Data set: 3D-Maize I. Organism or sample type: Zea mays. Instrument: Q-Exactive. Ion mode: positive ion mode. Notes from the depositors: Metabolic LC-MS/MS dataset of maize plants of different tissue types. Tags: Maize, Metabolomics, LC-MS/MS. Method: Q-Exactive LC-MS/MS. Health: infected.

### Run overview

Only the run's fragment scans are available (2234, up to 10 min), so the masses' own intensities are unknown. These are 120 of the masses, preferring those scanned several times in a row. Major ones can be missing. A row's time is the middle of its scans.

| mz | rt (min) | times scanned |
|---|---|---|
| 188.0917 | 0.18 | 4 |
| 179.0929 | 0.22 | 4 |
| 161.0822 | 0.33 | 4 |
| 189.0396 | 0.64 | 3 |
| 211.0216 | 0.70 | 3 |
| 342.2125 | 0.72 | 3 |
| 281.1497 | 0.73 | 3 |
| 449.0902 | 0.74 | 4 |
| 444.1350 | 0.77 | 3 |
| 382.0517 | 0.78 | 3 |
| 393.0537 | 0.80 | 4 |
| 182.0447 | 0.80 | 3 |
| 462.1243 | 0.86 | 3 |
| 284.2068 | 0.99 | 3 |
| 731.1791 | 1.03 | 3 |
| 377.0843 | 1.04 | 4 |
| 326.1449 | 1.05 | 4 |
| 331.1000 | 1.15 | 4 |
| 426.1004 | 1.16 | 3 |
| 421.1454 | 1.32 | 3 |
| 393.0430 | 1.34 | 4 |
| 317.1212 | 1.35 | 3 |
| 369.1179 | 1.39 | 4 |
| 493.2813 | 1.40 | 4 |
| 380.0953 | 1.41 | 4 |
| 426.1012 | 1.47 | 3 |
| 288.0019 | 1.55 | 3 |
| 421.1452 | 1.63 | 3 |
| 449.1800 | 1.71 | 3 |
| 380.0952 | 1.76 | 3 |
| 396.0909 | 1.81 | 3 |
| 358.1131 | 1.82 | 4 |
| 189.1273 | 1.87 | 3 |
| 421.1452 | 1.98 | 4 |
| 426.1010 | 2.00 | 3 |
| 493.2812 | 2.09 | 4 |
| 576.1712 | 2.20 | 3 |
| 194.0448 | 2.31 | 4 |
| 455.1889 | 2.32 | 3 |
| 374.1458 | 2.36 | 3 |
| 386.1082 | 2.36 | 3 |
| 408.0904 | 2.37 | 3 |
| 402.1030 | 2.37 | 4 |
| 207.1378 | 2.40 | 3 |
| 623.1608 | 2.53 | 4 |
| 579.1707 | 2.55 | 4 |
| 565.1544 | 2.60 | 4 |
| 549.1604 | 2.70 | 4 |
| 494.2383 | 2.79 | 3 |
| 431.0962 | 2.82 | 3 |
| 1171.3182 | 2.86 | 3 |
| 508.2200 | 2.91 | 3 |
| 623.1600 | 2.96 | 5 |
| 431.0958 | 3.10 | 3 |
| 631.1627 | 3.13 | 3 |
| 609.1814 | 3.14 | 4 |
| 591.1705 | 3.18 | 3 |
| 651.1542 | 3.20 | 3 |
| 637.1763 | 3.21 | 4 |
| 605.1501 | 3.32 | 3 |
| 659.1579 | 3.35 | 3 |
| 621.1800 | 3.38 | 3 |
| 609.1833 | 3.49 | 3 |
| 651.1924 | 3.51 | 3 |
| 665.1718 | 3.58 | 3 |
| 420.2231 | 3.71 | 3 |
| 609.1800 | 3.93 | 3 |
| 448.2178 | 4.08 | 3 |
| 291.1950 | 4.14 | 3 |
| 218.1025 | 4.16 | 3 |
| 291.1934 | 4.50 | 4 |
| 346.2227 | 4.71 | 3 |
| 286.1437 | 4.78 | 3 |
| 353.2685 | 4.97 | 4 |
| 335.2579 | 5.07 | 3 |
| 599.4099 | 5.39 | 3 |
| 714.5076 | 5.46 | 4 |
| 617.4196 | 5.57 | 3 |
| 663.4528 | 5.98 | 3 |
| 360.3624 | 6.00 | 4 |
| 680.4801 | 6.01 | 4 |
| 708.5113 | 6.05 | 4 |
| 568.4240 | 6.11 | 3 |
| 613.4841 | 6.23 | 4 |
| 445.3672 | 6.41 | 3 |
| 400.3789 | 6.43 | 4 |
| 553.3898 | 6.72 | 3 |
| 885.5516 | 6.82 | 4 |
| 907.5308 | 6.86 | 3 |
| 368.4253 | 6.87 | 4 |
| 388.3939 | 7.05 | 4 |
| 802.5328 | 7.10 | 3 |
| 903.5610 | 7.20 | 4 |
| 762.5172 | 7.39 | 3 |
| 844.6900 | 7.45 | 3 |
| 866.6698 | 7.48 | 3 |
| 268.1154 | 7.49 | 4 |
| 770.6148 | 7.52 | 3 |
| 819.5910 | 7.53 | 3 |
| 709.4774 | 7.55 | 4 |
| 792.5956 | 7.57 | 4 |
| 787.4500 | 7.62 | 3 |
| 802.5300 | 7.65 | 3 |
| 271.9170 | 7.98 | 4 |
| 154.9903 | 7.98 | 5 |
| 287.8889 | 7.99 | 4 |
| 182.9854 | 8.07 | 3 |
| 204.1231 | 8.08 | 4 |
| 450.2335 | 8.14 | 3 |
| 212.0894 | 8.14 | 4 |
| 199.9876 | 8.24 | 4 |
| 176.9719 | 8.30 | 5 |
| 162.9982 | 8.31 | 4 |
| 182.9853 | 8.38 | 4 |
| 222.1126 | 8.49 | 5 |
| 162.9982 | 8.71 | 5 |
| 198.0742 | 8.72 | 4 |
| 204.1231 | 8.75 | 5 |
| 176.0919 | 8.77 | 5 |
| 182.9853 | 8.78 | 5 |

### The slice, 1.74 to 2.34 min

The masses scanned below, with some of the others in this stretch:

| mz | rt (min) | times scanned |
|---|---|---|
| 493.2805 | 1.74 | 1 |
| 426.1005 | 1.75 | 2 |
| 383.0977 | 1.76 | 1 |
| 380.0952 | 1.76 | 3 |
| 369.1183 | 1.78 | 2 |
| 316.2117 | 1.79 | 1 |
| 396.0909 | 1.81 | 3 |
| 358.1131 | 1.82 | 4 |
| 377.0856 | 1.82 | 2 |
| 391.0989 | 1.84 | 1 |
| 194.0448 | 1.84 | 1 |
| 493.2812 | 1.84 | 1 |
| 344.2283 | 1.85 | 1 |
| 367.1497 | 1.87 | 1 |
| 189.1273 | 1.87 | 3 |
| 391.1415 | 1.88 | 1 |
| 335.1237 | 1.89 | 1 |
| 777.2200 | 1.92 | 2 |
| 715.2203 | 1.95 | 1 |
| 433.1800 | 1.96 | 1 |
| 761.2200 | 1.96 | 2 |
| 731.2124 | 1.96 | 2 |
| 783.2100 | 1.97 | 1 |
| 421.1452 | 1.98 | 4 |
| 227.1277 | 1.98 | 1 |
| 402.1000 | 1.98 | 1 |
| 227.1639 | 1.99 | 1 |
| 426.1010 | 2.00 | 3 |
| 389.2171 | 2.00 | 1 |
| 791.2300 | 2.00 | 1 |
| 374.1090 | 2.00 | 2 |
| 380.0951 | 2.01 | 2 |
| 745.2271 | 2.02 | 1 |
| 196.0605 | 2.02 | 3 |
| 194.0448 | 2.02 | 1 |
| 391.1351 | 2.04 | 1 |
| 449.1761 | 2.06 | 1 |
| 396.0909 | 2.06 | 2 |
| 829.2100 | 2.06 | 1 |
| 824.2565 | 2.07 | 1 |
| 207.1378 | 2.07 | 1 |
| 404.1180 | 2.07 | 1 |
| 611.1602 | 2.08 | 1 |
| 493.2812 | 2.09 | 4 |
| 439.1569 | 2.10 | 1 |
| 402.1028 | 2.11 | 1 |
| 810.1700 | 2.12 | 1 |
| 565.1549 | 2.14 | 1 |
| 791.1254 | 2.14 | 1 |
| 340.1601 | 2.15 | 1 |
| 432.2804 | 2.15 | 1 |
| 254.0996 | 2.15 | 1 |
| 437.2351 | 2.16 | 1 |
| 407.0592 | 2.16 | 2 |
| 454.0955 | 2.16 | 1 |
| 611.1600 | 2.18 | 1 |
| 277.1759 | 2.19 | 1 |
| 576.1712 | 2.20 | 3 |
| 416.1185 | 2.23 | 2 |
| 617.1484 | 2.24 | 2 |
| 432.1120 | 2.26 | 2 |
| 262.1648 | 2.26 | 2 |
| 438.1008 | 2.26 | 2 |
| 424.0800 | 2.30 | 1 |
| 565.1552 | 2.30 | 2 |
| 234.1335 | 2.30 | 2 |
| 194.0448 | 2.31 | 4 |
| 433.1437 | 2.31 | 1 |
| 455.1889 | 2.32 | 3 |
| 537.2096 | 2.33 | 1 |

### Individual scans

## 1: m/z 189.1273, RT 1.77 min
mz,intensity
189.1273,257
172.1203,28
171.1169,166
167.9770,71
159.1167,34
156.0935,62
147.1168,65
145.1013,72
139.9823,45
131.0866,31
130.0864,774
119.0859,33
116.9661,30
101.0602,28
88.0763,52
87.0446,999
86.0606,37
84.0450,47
Tentative composition C13H17O+. Possibly formed in the source. Some main peaks are unassigned, so the spectrum may be mixed.

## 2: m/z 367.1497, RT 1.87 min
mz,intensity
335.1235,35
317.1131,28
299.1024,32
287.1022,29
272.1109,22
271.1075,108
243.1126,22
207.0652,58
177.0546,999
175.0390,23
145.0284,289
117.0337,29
Ion C17H23N2O7+, likely [M+H]+ of C17H22N2O7; structure open.
Assigned peaks: 145.0284 C9H5O2+; 177.0546 C10H9O3+; 207.0652 C11H11O4+; 271.1075 C15H15N2O3+

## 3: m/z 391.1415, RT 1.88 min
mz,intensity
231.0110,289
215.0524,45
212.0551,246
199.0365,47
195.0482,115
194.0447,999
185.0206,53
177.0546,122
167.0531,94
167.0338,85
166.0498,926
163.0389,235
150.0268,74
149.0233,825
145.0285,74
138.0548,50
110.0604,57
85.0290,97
Fragments with one fitting formula: 138.0548 C7H8NO2+, 110.0604 C6H8NO+, 85.0290 C4H5O2+. Formula: undetermined. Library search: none.

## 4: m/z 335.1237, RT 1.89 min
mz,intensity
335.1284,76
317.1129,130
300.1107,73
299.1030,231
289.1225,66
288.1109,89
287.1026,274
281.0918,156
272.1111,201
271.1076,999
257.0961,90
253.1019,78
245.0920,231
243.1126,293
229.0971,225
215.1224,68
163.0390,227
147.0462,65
Ion C16H19N2O6+, likely [M+H]+ of C16H18N2O6; structure open.
Assigned peaks: 163.0390 C9H7O3+; 229.0971 C13H13N2O2+; 243.1126 C14H15N2O2+ (C2H4O4 lost); 245.0920 C13H13N2O3+ (C3H6O3 lost); 271.1076 C15H15N2O3+ (CH2O2 + H2O lost); 281.0918 C16H13N2O3+ (3 H2O lost); 287.1026 C15H15N2O4+ (CH4O2 lost); 299.1030 C16H15N2O4+ (2 H2O lost); 317.1129 C16H17N2O5+ (H2O lost)

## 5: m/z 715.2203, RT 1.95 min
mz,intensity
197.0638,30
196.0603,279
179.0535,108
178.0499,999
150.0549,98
Tentative composition C30H39N2O18+.
Assigned peaks: 150.0549 C8H8NO2+; 178.0499 C9H8NO3+; 196.0603 C9H10NO4+

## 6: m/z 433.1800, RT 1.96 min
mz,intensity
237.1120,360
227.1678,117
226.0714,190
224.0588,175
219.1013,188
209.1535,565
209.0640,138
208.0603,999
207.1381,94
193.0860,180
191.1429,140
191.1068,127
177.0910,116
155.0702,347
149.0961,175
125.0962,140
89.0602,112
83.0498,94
Fragments with one fitting formula: 155.0702 C8H11O3+, 149.0961 C10H13O+, 125.0962 C8H13O+, 89.0602 C4H9O2+, 83.0498 C5H7O+. Candidate ion formulas, none certain: C22H29N2O5S+ 0.20. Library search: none.

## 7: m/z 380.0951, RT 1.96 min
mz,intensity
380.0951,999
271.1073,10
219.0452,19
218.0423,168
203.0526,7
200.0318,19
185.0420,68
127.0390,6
Likely HMBOA + O-Hex, COc1ccc2c(c1)OC(OC1OC(CO)C(O)C(O)C1O)C(=O)N2 or a close isomer (C15H19NO9, [M+Na]+).
Assigned peaks: 185.0420 C6H10NaO5+; 200.0318 C9H7NNaO3+; 203.0526 C6H12NaO6+; 218.0423 C9H9NNaO4+; 380.0951 precursor

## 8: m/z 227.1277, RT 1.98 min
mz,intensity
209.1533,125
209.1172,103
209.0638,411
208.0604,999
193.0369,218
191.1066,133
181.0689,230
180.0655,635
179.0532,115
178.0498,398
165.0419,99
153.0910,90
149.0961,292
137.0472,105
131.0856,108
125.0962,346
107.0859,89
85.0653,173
Ion C12H19O4+, likely [M+H]+ of C12H18O4; structure open. Some main peaks are unassigned, so the spectrum may be mixed.

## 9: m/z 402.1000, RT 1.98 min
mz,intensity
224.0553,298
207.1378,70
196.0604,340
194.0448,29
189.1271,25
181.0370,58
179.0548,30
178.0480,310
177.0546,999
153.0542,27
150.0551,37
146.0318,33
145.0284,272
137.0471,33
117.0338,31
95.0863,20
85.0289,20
Candidate ion formulas, none certain: C20H20NO6S+ 0.62; C14H21NNaO11+ 0.38. The first would be C20H19NO6S as [M+H]+. Under C20H20NO6S+: assigned product ions: 224.0553 C10H10NO5+, 196.0604 C9H10NO4+, 177.0546 C10H9O3+, 145.0284 C9H5O2+. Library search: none.

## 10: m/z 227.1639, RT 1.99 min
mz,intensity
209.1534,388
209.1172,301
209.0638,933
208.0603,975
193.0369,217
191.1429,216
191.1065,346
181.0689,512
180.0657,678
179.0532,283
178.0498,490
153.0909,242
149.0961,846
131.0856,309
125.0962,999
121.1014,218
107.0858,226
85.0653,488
Ion C13H23O3+, likely [M+H]+ of C13H22O3; structure open. Some main peaks are unassigned, so the spectrum may be mixed.

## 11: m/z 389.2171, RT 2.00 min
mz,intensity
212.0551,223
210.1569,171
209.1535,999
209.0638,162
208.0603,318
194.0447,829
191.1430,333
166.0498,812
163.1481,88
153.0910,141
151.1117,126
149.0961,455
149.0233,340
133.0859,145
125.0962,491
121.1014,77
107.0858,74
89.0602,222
Ion C19H33O8+, likely [M+H]+ of C19H32O8; structure open.
Assigned peaks: 89.0602 C4H9O2+; 107.0858 C8H11+; 121.1014 C9H13+; 125.0962 C8H13O+; 133.0859 C6H13O3+; 149.0233 C8H5O3+; 149.0961 C10H13O+; 151.1117 C10H15O+; 153.0910 C9H13O2+; 163.1481 C12H19+; 191.1430 C13H19O+; 209.1535 C13H21O2+

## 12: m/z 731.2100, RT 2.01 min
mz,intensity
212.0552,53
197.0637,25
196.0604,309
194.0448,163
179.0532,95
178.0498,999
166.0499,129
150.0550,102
Candidate ion formulas, none certain: C25H39N4O21+ 0.18. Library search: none.

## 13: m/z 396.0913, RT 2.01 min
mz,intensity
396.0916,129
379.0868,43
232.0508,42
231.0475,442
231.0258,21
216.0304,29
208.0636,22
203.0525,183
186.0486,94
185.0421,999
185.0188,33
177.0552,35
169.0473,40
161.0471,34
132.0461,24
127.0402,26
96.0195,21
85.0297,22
Likely DIMBOA + O-Hex, COc1ccc2c(c1)OC(OC1OC(CO)C(O)C(O)C1O)C(=O)N2O or a close isomer (C15H19NO10, [M+Na]+).
Assigned peaks: 185.0421 C6H10NaO5+; 203.0525 C6H12NaO6+; 231.0475 C7H12NaO7+; 396.0916 precursor

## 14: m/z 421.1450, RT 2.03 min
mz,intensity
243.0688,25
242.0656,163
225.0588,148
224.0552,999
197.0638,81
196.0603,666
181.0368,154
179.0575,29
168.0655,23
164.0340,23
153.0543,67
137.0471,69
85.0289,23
Likely COc1ccc2c(c1OC)OC(OC1OC(CO)C(O)C(O)C1O)C(=O)N2O or a close isomer (C16H21NO11, [M+NH4]+). Class: Organooxygen compounds.
Assigned peaks: 153.0543 C8H9O3+; 181.0368 C8H7NO4+•; 196.0603 C9H10NO4+; 224.0552 C10H10NO5+; 242.0656 C10H12NO6+

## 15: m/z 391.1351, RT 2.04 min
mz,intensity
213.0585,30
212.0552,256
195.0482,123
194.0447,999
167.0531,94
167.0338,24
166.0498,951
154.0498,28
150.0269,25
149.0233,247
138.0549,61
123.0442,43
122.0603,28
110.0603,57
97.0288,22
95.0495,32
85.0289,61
Appears at about the same time as scan 13, and the two masses fit one molecule, C15H19NO10, as [M+Na]+ there and [M+NH4]+ here. DIMBOA + O-Hex, COc1ccc2c(c1)OC(OC1OC(CO)C(O)C(O)C1O)C(=O)N2O or a close isomer (C15H19NO10, [M+NH4]+). Class: Organooxygen compounds.
Assigned peaks: 85.0289 C4H5O2+; 110.0603 C6H8NO+; 123.0442 C7H7O2+; 138.0549 C7H8NO2+; 149.0233 C8H5O3+; 166.0498 C8H8NO3+; 194.0447 C9H8NO4+; 212.0552 C9H10NO5+

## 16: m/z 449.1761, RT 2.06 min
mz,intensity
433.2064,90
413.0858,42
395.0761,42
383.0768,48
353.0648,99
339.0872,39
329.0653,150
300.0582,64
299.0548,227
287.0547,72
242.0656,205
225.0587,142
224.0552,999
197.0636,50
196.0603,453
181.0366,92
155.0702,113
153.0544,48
Ion C18H29N2O11+, likely [M+NH4]+ of C18H25NO11; structure open.
Assigned peaks: 153.0544 C8H9O3+; 155.0702 C8H11O3+; 196.0603 C9H10NO4+; 224.0552 C10H10NO5+; 242.0656 C10H12NO6+; 287.0547 C15H11O6+

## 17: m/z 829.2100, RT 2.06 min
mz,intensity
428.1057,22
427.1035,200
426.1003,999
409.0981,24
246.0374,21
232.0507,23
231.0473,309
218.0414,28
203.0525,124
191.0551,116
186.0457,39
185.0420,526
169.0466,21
Tentative composition C32H42N2NaO22+. Class: Organooxygen compounds.
Assigned peaks: 185.0420 C6H10NaO5+; 191.0551 C7H11O6+; 203.0525 C6H12NaO6+; 231.0473 C7H12NaO7+; 426.1003 C16H21NNaO11+

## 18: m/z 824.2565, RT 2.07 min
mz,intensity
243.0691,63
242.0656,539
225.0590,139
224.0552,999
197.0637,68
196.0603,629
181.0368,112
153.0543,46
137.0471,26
Ion C32H46N3O22+, likely [2M+NH4]+ of C16H21NO11; structure open. This ion alone may not settle the call.
Assigned peaks: 153.0543 C8H9O3+; 181.0368 C8H7NO4+•; 196.0603 C9H10NO4+; 224.0552 C10H10NO5+; 242.0656 C10H12NO6+

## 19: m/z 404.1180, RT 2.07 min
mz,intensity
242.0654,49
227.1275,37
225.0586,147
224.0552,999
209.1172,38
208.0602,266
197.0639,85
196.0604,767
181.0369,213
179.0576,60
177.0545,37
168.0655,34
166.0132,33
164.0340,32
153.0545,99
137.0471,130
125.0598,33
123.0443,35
Appears at about the same time as scan 18, and together they fit one molecule, C16H21NO11, as [2M+NH4]+ there and [M+H]+ here. [M+H]+ of C16H21NO11; a weak lead is COc1ccc2c(c1OC)OC(OC1OC(CO)C(O)C(O)C1O)C(=O)N2O or something close to it. Class: Organooxygen compounds.
Assigned peaks: 137.0471 C7H7NO2+•; 153.0545 C8H9O3+; 181.0369 C8H7NO4+•; 196.0604 C9H10NO4+; 208.0602 C10H10NO4+; 224.0552 C10H10NO5+; 242.0654 C10H12NO6+

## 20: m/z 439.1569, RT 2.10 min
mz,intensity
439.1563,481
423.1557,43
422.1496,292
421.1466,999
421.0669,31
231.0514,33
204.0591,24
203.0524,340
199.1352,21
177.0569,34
Tentative composition C19H28NaO10+.
Assigned peaks: 203.0524 C6H12NaO6+; 421.1466 C19H26NaO9+ (H2O lost); 439.1563 precursor

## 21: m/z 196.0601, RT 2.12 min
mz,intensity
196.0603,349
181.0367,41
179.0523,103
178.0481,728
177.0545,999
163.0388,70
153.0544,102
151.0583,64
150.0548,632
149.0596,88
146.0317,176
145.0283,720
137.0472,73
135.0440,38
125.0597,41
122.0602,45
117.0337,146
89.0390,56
Tentative composition C9H10NO4+.

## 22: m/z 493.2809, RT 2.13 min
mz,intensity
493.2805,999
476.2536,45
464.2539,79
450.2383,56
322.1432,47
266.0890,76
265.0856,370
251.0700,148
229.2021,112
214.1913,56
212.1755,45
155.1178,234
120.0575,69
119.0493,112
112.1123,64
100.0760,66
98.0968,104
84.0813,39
[M+H]+ of C28H36N4O4; a weak lead is O=C1C2c3cc(ccc3OC2c2ccc(O)cc2)C2CC(O)=NCCCN1CCCCNCCCN2 or something close to it. Class: 2-arylbenzofuran flavonoids.
Assigned peaks: 84.0813 C5H10N+; 98.0968 C6H12N+; 100.0760 C5H10NO+; 112.1123 C7H14N+; 119.0493 C8H7O+; 120.0575 C8H8O+•; 155.1178 C8H15N2O+; 212.1755 C11H22N3O+; 214.1913 C11H24N3O+; 229.2021 C11H25N4O+; 251.0700 C16H11O3+; 265.0856 C17H13O3+; 450.2383 C26H32N3O4+ (C2H5N lost); 464.2539 C27H34N3O4+ (CH3N lost); 476.2536 C28H34N3O4+ (NH3 lost); 493.2805 precursor
Chance of each structure for C28H36N4O4 [M+H]+: O=C1C2c3cc(ccc3OC2c2ccc(O)cc2)C2CC(O)=NCCCN1CCCCNCCCN2 35%; O=C1CC2NCCCNCCCCN(CCCN1)C(=O)C=Cc1ccc(O)c(c1)Oc1ccc2cc1 12%; O=C1CC2NCCCNCCCCN(CCCN1)C(=O)C1c3c(cccc32)OC1c1ccc(O)cc1 11%; O=C1CC2NCCCCNCCCN(CCCN1)C(=O)C1c3cc2ccc3OC1c1ccc(O)cc1 6%; none of these 36%

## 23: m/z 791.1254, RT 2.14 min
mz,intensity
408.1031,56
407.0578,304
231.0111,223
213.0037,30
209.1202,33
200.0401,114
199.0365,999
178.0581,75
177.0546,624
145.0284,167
Tentative composition C32H32NaO22+.
Assigned peaks: 145.0284 C9H5O2+; 177.0546 C10H9O3+; 199.0365 C10H8NaO3+; 231.0111 C6H8NaO8+; 407.0578 C16H16NaO11+

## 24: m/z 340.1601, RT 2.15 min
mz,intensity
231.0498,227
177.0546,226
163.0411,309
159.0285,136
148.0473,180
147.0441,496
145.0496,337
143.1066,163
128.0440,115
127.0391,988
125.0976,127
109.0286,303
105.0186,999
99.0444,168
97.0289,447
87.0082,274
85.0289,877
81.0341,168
The ion is C13H26NO9+.
Assigned peaks: 81.0341 C5H5O+; 85.0289 C4H5O2+; 87.0082 C3H3O3+; 97.0289 C5H5O2+; 99.0444 C5H7O2+; 105.0186 C3H5O4+; 109.0286 C6H5O2+; 127.0391 C6H7O3+; 143.1066 C8H15O2+; 145.0496 C6H9O4+; 147.0441 C9H7O2+; 159.0285 C6H7O5+; 177.0546 C10H9O3+

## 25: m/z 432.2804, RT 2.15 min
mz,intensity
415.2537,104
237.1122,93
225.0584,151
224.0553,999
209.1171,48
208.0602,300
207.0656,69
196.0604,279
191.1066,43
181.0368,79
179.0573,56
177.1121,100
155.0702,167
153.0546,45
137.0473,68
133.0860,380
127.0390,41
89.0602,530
The ion is C18H42NO10+. This scan alone may not settle the call.
Assigned peaks: 89.0602 C4H9O2+; 127.0390 C6H7O3+; 133.0860 C6H13O3+; 153.0546 C8H9O3+; 155.0702 C8H11O3+; 177.1121 C8H17O4+; 191.1066 C12H15O2+; 196.0604 C9H10NO4+; 207.0656 C11H11O4+; 209.1171 C12H17O3+; 237.1122 C13H17O4+; 415.2537 C18H39O10+ (NH3 lost)

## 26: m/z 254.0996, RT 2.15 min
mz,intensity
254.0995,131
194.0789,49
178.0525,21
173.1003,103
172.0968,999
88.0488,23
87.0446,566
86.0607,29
[M+Na]+ of C10H17NO5; best candidate, uncertain: 2-[acetyl(2-acetyloxyethyl)amino]ethyl acetate, CC(=O)OCCN(CCOC(C)=O)C(C)=O. Class: Carboxylic acids and derivatives.
Assigned peaks: 87.0446 C4H7O2+; 172.0968 C8H14NO3+ (C2H3NaO2 lost); 194.0789 C8H13NNaO3+ (C2H4O2 lost); 254.0995 precursor
Chance of each structure for C10H17NO5 [M+Na]+: 2-[acetyl(2-acetyloxyethyl)amino]ethyl acetate, CC(=O)OCCN(CCOC(C)=O)C(C)=O 64%; none of these 36%

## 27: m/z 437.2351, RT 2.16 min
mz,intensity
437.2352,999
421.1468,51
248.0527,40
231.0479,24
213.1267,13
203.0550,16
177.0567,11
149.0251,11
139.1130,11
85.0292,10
The ion is C18H38NaO10+. This ion alone may not settle the call.

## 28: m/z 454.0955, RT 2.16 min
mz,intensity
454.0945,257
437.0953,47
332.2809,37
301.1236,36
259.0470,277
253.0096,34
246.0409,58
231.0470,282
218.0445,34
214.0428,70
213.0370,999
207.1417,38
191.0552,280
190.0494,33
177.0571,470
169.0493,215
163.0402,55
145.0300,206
Ion C17H21NNaO12+, likely [M+Na]+ of C17H21NO12; structure open. This ion alone may not settle the call.
Assigned peaks: 163.0402 C9H7O3+; 169.0493 C8H9O4+; 177.0571 C13H7N+•; 191.0552 C7H11O6+; 213.0370 C7H10NaO6+; 231.0470 C7H12NaO7+; 246.0409 C12H8NO5+; 454.0945 precursor

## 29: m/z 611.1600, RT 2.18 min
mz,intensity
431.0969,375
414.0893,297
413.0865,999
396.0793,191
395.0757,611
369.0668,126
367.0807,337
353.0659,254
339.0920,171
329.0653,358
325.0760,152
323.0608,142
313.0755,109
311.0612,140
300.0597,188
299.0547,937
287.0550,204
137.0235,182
The ion is C27H31O16+. Class: Flavonoids.
Assigned peaks: 137.0235 C7H5O3+; 287.0550 C15H11O6+; 299.0547 C16H11O6+; 311.0612 C10H15O11+; 323.0608 C11H15O11+; 325.0760 C11H17O11+; 329.0653 C17H13O7+; 339.0920 C12H19O11+; 353.0659 C19H13O7+; 367.0807 C20H15O7+; 369.0668 C12H17O13+; 413.0865 C21H17O9+; 431.0969 C21H19O10+

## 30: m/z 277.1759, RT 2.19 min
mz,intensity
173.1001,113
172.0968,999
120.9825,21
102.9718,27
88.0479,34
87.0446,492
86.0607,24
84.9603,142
Tentative composition C12H25N2O5+.
Assigned peaks: 87.0446 C4H7O2+; 172.0968 C8H14NO3+

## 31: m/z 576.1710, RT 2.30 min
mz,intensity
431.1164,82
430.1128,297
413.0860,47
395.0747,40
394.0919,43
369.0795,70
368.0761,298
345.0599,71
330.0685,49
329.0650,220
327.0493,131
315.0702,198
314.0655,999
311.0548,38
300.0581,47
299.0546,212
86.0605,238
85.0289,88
Tentative composition C27H30NO13+. This ion alone may not settle the call.
Assigned peaks: 85.0289 C4H5O2+; 86.0605 C4H8NO+; 299.0546 C16H11O6+; 314.0655 C16H12NO6+; 327.0493 C17H11O7+; 329.0650 C17H13O7+; 345.0599 C17H13O8+; 368.0761 C19H14NO7+; 394.0919 C21H16NO7+; 413.0860 C21H17O9+; 430.1128 C21H20NO9+

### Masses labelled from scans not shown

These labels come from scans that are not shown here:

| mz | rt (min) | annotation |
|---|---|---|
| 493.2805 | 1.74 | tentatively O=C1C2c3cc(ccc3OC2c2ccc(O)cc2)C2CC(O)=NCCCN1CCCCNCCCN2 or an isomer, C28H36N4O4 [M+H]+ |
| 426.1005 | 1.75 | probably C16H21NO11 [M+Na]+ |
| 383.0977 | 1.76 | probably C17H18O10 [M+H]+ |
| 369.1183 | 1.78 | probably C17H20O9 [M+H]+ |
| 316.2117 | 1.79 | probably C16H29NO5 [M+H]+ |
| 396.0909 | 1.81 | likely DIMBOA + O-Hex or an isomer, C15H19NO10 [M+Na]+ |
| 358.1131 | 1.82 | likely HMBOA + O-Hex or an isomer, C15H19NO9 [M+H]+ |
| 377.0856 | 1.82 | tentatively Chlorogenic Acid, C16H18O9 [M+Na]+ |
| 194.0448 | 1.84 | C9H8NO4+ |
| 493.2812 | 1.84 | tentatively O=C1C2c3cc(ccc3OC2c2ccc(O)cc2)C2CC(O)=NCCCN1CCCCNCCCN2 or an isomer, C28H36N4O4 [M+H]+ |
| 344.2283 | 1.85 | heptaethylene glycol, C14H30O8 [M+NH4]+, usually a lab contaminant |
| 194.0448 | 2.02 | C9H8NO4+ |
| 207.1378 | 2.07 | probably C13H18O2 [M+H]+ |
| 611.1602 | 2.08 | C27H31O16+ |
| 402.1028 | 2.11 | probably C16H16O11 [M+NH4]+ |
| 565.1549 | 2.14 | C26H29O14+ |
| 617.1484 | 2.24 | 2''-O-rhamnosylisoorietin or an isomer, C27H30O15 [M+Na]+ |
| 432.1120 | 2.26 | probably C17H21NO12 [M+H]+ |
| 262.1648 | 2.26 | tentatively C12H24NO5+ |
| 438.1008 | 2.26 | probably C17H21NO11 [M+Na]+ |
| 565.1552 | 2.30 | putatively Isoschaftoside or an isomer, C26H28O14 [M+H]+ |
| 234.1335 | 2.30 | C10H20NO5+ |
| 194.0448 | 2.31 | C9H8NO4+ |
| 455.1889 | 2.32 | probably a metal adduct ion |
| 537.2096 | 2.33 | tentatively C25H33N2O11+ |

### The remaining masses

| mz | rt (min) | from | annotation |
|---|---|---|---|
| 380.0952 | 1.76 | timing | probably [M+Na]+ of the molecule that gives 358.1131 (likely HMBOA + O-Hex or an isomer) |
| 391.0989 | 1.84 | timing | probably [M+Na]+ of the molecule that gives 369.1183 (C17H20O9) |
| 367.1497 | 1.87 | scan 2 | probably C17H22N2O7 [M+H]+ |
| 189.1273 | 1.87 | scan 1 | tentatively C13H17O+ (the spectrum may be mixed) |
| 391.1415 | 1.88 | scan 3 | unknown |
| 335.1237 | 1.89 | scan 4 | probably C16H18N2O6 [M+H]+ |
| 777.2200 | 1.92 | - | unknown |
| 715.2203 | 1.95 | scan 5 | tentatively C30H39N2O18+ |
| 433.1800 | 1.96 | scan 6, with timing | probably [M+2Na-H]+ of the molecule that gives 389.2171 (C19H32O8) |
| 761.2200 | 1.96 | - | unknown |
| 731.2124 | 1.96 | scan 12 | unknown |
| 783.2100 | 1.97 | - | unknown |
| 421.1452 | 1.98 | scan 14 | likely COc1ccc2c(c1OC)OC(OC1OC(CO)C(O)C(O)C1O)C(=O)N2O or an isomer, C16H21NO11 [M+NH4]+ |
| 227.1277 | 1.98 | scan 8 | probably C12H18O4 [M+H]+ (the spectrum may be mixed) |
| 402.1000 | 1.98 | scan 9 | unknown |
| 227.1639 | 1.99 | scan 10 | probably C13H22O3 [M+H]+ (the spectrum may be mixed) |
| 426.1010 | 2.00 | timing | probably [M+Na]+ of the molecule that gives 421.1452 (C16H21NO11) |
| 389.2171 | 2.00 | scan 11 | probably C19H32O8 [M+H]+ |
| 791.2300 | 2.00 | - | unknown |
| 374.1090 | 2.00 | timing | probably [M+H]+ of the molecule that gives 391.1351 (DIMBOA + O-Hex or an isomer) |
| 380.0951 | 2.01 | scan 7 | likely HMBOA + O-Hex or an isomer, C15H19NO9 [M+Na]+ |
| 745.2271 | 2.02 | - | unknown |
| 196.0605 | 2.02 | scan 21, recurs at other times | tentatively C9H10NO4+ (perhaps background, or a peak's tail) |
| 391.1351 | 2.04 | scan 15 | DIMBOA + O-Hex or an isomer, C15H19NO10 [M+NH4]+ |
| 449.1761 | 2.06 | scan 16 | probably C18H25NO11 [M+NH4]+ |
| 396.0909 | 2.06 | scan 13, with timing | probably [M+Na]+ of the molecule that gives 391.1351 (DIMBOA + O-Hex or an isomer) |
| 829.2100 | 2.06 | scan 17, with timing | probably [2M+Na]+ of the molecule that gives 404.1180 (C16H21NO11) |
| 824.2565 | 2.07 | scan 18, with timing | probably [2M+NH4]+ of the molecule that gives 404.1180 (C16H21NO11) |
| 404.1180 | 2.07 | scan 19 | tentatively COc1ccc2c(c1OC)OC(OC1OC(CO)C(O)C(O)C1O)C(=O)N2O or an isomer, C16H21NO11 [M+H]+ |
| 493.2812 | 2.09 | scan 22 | tentatively O=C1C2c3cc(ccc3OC2c2ccc(O)cc2)C2CC(O)=NCCCN1CCCCNCCCN2 or an isomer, C28H36N4O4 [M+H]+ |
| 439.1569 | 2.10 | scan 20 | tentatively C19H28NaO10+ |
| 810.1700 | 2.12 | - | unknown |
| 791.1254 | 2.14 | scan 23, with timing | probably [2M+Na]+ of the molecule that gives 402.1028 (C16H16O11) |
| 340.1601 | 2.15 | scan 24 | C13H26NO9+ |
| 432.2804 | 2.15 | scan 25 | probably C18H42NO10+ |
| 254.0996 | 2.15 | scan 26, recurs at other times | tentatively 2-[acetyl(2-acetyloxyethyl)amino]ethyl acetate, C10H17NO5 [M+Na]+, usually a lab contaminant (perhaps background, or a peak's tail) |
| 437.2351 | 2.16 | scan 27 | probably C18H38NaO10+ |
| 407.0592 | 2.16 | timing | probably [M+Na]+ of the molecule that gives 402.1028 (C16H16O11) |
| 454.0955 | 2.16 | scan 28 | probably C17H21NO12 [M+Na]+ |
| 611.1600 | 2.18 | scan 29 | C27H31O16+ |
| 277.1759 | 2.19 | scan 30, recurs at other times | tentatively C12H25N2O5+ (perhaps background, or a peak's tail) |
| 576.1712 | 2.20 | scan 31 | tentatively C27H30NO13+ |
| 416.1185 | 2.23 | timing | probably [M+H]+ of the molecule that gives 438.1008 (C17H21NO11) |
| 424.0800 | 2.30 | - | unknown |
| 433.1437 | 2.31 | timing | probably [M+NH4]+ of the molecule that gives 438.1008 (C17H21NO11) |

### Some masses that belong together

- At 1.78 min, 2 masses probably come from one molecule, C17H20O9: 369.1183 [M+H]+ and 391.0989 [M+Na]+.
- At 1.82 min, 2 masses probably come from one molecule, likely HMBOA + O-Hex or an isomer (C15H19NO9): 358.1131 [M+H]+ and 380.0952 [M+Na]+.
- At 1.98 min, 2 masses probably come from one molecule, likely COc1ccc2c(c1OC)OC(OC1OC(CO)C(O)C(O)C1O)C(=O)N2O or an isomer (C16H21NO11): 421.1452 [M+NH4]+ and 426.1010 [M+Na]+.
- At 2.00 min, 2 masses probably come from one molecule, C19H32O8: 389.2171 [M+H]+ and 433.1800 [M+2Na-H]+.
- At 2.04 min, 3 masses probably come from one molecule, DIMBOA + O-Hex or an isomer (C15H19NO10): 391.1351 [M+NH4]+, 374.1090 [M+H]+ and 396.0909 [M+Na]+.
- At 2.07 min, 3 masses probably come from one molecule, tentatively COc1ccc2c(c1OC)OC(OC1OC(CO)C(O)C(O)C1O)C(=O)N2O or an isomer (C16H21NO11): 404.1180 [M+H]+, 829.2100 [2M+Na]+ and 824.2565 [2M+NH4]+.
- At 2.11 min, 3 masses probably come from one molecule, C16H16O11: 402.1028 [M+NH4]+, 407.0592 [M+Na]+ and 791.1254 [2M+Na]+.
- At 2.26 min, 3 masses probably come from one molecule, C17H21NO11: 438.1008 [M+Na]+, 416.1185 [M+H]+ and 433.1437 [M+NH4]+.